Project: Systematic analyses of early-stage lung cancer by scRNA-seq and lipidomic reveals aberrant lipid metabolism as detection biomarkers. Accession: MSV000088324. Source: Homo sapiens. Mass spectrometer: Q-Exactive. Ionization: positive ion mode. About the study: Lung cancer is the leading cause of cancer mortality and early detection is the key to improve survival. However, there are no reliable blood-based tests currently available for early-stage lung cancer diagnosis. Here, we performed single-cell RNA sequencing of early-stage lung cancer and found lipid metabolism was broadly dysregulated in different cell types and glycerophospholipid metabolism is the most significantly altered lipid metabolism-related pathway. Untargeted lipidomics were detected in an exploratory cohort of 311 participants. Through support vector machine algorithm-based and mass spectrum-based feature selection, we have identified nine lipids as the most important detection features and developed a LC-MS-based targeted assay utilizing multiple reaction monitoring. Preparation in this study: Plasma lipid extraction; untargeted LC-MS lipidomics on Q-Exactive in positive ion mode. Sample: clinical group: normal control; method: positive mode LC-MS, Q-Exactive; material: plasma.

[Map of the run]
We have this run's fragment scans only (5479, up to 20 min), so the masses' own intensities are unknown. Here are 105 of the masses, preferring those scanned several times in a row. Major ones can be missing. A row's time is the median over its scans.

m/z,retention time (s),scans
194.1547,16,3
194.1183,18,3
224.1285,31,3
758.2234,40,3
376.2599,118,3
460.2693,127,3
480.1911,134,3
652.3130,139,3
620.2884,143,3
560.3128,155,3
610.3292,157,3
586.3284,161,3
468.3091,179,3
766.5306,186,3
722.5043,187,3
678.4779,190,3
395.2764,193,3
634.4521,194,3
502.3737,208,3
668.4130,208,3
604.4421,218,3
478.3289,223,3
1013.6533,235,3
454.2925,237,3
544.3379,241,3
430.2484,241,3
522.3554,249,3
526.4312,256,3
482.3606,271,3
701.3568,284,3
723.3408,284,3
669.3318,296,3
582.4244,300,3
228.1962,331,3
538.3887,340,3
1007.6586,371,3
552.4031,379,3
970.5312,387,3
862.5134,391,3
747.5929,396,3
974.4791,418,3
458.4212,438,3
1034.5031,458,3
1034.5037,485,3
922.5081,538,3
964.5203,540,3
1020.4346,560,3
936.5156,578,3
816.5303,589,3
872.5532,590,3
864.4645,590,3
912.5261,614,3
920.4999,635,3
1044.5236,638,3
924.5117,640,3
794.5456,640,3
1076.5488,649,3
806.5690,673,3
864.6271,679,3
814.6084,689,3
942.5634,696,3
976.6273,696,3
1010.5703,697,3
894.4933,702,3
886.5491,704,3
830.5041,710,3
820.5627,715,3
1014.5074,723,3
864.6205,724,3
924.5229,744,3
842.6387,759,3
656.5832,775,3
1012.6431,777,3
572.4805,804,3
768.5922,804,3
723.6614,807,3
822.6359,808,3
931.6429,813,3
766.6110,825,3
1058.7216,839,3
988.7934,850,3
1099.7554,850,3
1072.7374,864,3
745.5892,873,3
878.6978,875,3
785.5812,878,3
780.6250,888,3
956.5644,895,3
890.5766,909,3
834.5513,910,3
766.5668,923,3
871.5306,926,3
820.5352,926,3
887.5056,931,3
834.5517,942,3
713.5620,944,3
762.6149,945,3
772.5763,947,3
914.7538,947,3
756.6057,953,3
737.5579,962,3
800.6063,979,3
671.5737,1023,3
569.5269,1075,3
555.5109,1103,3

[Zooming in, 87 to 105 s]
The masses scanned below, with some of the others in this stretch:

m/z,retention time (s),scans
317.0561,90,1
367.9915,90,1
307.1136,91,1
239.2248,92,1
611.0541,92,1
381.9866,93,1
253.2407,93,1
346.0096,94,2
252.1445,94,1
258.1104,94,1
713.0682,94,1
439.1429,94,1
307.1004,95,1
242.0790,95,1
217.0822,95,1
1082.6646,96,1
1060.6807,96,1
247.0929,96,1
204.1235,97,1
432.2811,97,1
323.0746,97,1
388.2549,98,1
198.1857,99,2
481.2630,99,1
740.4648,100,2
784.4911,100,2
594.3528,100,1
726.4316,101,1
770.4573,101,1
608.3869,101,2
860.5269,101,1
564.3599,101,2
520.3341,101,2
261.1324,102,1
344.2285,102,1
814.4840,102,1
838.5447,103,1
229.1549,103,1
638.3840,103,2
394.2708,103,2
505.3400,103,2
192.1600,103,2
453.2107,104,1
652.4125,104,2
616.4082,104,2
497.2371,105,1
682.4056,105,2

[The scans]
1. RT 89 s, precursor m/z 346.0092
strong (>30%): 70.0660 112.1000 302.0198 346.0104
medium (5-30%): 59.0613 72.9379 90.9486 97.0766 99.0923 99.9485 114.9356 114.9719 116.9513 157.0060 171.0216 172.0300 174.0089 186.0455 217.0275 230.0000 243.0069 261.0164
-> Precursor loses CO2 to 302.0198. Low-mass fragments fit 99.0923 C5H11N2+, 97.0766 C5H9N2+, 70.0660 C4H8N+, 59.0613 C2H7N2+. Commonly read as 70.0660 (proline immonium), though other structures fit.

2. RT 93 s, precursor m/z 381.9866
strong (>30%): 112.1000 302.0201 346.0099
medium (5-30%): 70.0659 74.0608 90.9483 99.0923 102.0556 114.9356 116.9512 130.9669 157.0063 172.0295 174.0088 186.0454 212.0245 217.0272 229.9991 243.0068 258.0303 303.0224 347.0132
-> Reads as iron adduct ion (FeC13H12NO9+).

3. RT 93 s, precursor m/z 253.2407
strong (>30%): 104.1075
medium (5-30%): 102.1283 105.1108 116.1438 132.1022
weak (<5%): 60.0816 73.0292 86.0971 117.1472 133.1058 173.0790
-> Low-mass fragments fit 116.1438 C7H18N+, 102.1283 C6H16N+.

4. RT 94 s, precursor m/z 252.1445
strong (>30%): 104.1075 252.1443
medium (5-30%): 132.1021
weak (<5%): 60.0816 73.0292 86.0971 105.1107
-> Ion C10H22NO6+, likely [M]+ of C10H22NO6; structure open.
Structure candidates for C10H22NO6 [M]+, most likely first:
  C[N+](C)(C)CCOC(=O)C(O)C(O)C(O)CO (in silico) (20%)
  not listed (80%)

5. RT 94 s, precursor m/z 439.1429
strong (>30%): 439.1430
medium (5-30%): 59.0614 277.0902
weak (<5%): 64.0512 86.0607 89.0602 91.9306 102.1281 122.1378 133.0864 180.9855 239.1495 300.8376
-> Precursor loses C6H10O5 to 277.0902. Low-mass fragments fit 102.1281 C6H16N+, 89.0602 C4H9O2+, 86.0607 C4H8NO+, 59.0614 C2H7N2+. Commonly read as 89.0602 (polyethylene glycol unit), though other structures fit.

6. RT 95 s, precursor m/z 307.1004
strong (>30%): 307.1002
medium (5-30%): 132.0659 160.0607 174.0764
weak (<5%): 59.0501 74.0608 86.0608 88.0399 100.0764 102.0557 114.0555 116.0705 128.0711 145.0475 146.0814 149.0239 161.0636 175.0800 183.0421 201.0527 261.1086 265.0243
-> The ion is C10H20NaO9+. This ion alone may not settle the call.

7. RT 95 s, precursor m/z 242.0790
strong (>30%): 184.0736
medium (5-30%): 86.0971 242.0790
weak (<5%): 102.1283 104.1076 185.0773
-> Candidate ion formulas, none certain: C7H17NO6P+, score 0.50. The first would be C7H16NO6P as [M+H]+. Low-mass fragments fit 86.0971 C5H12N+.

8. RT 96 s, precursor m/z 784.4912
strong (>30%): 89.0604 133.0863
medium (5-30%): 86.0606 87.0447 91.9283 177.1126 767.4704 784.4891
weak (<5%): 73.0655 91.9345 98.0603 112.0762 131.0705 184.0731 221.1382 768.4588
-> [M+NH4]+ of C34H70O18, probably HO-PEG17-OH, OCCOCCOCCOCCOCCOCCOCCOCCOCCOCCOCCOCCOCCOCCOCCOCCOCCO.
Structure candidates for C34H70O18 [M+NH4]+, most likely first:
  HO-PEG17-OH, OCCOCCOCCOCCOCCOCCOCCOCCOCCOCCOCCOCCOCCOCCOCCOCCOCCO (85%)
  not listed (15%)

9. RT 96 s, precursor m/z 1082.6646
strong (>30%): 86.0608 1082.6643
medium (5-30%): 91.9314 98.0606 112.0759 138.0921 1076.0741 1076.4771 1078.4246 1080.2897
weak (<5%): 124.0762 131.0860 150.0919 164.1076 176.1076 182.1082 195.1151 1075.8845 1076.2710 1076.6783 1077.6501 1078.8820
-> Low-mass fragments fit 131.0860 C10H11+, 86.0608 C4H8NO+.

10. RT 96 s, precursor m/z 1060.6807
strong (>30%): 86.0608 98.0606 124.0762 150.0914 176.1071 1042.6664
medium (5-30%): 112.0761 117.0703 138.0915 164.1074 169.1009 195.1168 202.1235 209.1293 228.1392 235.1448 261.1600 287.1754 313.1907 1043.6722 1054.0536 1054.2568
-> Low-mass fragments fit 117.0703 C9H9+, 86.0608 C4H8NO+.

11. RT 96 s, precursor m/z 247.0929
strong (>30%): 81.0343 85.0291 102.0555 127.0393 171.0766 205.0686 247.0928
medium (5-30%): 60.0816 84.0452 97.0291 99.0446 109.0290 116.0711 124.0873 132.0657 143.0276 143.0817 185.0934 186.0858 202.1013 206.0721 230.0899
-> Low-mass fragments fit 143.0817 C6H11N2O2+, 116.0711 C5H10NO2+, 102.0555 C4H8NO2+, 85.0291 C4H5O2+, 60.0816 C3H10N+. Commonly read as 85.0291 (the acylcarnitine marker), though other structures fit.

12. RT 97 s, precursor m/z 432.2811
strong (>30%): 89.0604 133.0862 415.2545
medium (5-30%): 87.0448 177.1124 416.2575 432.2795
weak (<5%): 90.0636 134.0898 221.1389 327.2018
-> [M+NH4]+ of C18H38O10, probably Nonaethylene glycol, OCCOCCOCCOCCOCCOCCOCCOCCOCCO. Class: Organooxygen compounds.
Structure candidates for C18H38O10 [M+NH4]+, most likely first:
  Nonaethylene glycol, OCCOCCOCCOCCOCCOCCOCCOCCOCCO (88%)
  not listed (12%)

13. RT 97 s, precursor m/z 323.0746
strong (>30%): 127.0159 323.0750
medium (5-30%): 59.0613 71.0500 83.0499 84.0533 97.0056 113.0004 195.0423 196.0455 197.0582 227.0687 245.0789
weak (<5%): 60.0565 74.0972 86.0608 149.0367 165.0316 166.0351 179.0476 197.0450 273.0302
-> Ion C10H20KO9+, likely [M+K]+ of C10H20O9; structure open. This ion alone may not settle the call.

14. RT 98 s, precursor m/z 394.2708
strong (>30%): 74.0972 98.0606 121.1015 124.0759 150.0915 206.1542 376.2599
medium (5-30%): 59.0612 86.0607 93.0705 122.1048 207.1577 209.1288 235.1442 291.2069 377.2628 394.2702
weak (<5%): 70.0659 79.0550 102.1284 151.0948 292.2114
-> Ion formula probably C21H36N3O4+.

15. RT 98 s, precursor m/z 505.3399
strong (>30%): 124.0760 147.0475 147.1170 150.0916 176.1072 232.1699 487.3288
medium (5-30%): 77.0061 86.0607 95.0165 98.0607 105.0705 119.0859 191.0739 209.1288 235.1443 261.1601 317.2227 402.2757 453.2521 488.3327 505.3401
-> Low-mass fragments fit 147.1170 C11H15+, 119.0859 C9H11+, 105.0705 C8H9+, 86.0607 C4H8NO+.

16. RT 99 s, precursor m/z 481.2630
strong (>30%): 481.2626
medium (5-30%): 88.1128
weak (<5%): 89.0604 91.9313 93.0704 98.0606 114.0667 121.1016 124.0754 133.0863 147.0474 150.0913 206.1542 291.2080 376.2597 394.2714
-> Ion formula probably C20H42NaO11+. This ion alone may not settle the call.

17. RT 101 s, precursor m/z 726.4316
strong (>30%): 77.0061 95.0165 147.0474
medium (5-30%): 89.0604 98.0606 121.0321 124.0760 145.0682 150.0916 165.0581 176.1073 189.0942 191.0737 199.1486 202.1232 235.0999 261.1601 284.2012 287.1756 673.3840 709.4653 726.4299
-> Low-mass fragments fit 89.0604 C4H9O2+.

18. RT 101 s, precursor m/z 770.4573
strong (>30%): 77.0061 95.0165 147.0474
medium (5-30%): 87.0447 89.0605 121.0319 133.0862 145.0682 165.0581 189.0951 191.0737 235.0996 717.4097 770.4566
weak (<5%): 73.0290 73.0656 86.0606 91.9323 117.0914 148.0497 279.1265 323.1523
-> Low-mass fragments fit 89.0605 C4H9O2+, 87.0447 C4H7O2+.

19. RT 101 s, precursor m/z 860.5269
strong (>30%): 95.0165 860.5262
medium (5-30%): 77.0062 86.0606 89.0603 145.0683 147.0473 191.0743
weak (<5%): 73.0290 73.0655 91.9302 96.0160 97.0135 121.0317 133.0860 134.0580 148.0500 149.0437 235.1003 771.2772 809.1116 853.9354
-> Low-mass fragments fit 89.0603 C4H9O2+, 86.0606 C4H8NO+, 73.0290 C3H5O2+. Commonly read as 89.0603 (polyethylene glycol unit), though other structures fit.

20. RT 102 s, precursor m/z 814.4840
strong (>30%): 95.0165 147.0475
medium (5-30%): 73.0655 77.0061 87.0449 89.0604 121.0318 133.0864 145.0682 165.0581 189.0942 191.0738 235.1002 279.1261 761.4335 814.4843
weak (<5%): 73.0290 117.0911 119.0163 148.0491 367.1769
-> Low-mass fragments fit 89.0604 C4H9O2+, 87.0449 C4H7O2+. Commonly read as 89.0604 (polyethylene glycol unit), though other structures fit.

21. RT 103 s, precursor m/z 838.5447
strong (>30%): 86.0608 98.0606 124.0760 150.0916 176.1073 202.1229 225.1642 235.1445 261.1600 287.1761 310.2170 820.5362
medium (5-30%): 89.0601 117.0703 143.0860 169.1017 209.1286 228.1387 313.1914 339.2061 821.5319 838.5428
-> Precursor loses H2O to 820.5362. Low-mass fragments fit 169.1017 C13H13+, 143.0860 C11H11+, 117.0703 C9H9+, 89.0601 C4H9O2+, 86.0608 C4H8NO+. Commonly read as 89.0601 (polyethylene glycol unit), though other structures fit.

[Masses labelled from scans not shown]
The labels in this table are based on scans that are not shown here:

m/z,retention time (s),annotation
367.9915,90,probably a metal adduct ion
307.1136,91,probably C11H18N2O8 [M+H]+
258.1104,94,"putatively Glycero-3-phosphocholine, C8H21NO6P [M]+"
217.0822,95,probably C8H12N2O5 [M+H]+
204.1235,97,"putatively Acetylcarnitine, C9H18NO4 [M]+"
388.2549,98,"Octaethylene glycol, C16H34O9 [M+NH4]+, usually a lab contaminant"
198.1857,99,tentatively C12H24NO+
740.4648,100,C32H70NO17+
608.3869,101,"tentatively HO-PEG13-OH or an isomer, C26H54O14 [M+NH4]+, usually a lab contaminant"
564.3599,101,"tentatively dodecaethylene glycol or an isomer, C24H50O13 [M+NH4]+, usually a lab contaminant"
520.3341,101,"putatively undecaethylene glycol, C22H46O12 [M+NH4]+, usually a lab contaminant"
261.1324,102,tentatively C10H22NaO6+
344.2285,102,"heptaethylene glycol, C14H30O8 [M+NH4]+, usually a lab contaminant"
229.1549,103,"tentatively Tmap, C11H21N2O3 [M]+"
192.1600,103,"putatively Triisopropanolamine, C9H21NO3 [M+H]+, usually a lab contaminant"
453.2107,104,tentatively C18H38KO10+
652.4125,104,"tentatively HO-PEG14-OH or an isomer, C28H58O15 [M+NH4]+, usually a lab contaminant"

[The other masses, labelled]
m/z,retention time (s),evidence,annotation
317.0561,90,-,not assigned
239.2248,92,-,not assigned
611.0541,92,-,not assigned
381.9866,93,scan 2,probably an iron adduct ion
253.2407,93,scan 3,not assigned
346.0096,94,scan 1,not assigned
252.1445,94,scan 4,probably C10H22NO6 [M]+
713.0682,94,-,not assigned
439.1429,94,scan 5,not assigned
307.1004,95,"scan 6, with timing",probably [M+Na]+ of the molecule that gives 323.0746 (C10H20O9)
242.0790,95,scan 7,not assigned
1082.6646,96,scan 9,not assigned
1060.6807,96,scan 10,not assigned
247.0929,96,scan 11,not assigned
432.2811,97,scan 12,"likely Nonaethylene glycol, C18H38O10 [M+NH4]+, usually a lab contaminant"
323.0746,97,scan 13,probably C10H20O9 [M+K]+
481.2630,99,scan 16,tentatively C20H42NaO11+
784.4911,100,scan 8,"likely HO-PEG17-OH, C34H70O18 [M+NH4]+, usually a lab contaminant"
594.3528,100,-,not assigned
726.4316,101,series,"likely an ethoxylated polymer, in a series 44.026 Da apart in neutral mass"
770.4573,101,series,"likely an ethoxylated polymer, in a series 44.026 Da apart in neutral mass"
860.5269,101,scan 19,not assigned
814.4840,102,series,"likely an ethoxylated polymer, in a series 44.026 Da apart in neutral mass"
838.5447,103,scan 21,not assigned
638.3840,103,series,"likely an ethoxylated polymer, in a series 44.026 Da apart in neutral mass"
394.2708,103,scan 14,tentatively C21H36N3O4+
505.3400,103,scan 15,not assigned
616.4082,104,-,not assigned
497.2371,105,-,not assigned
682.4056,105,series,"likely an ethoxylated polymer, in a series 44.026 Da apart in neutral mass"

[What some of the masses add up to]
- At 97 s, 2 masses probably come from one molecule, C10H20O9: 323.0746 [M+K]+ and 307.1004 [M+Na]+.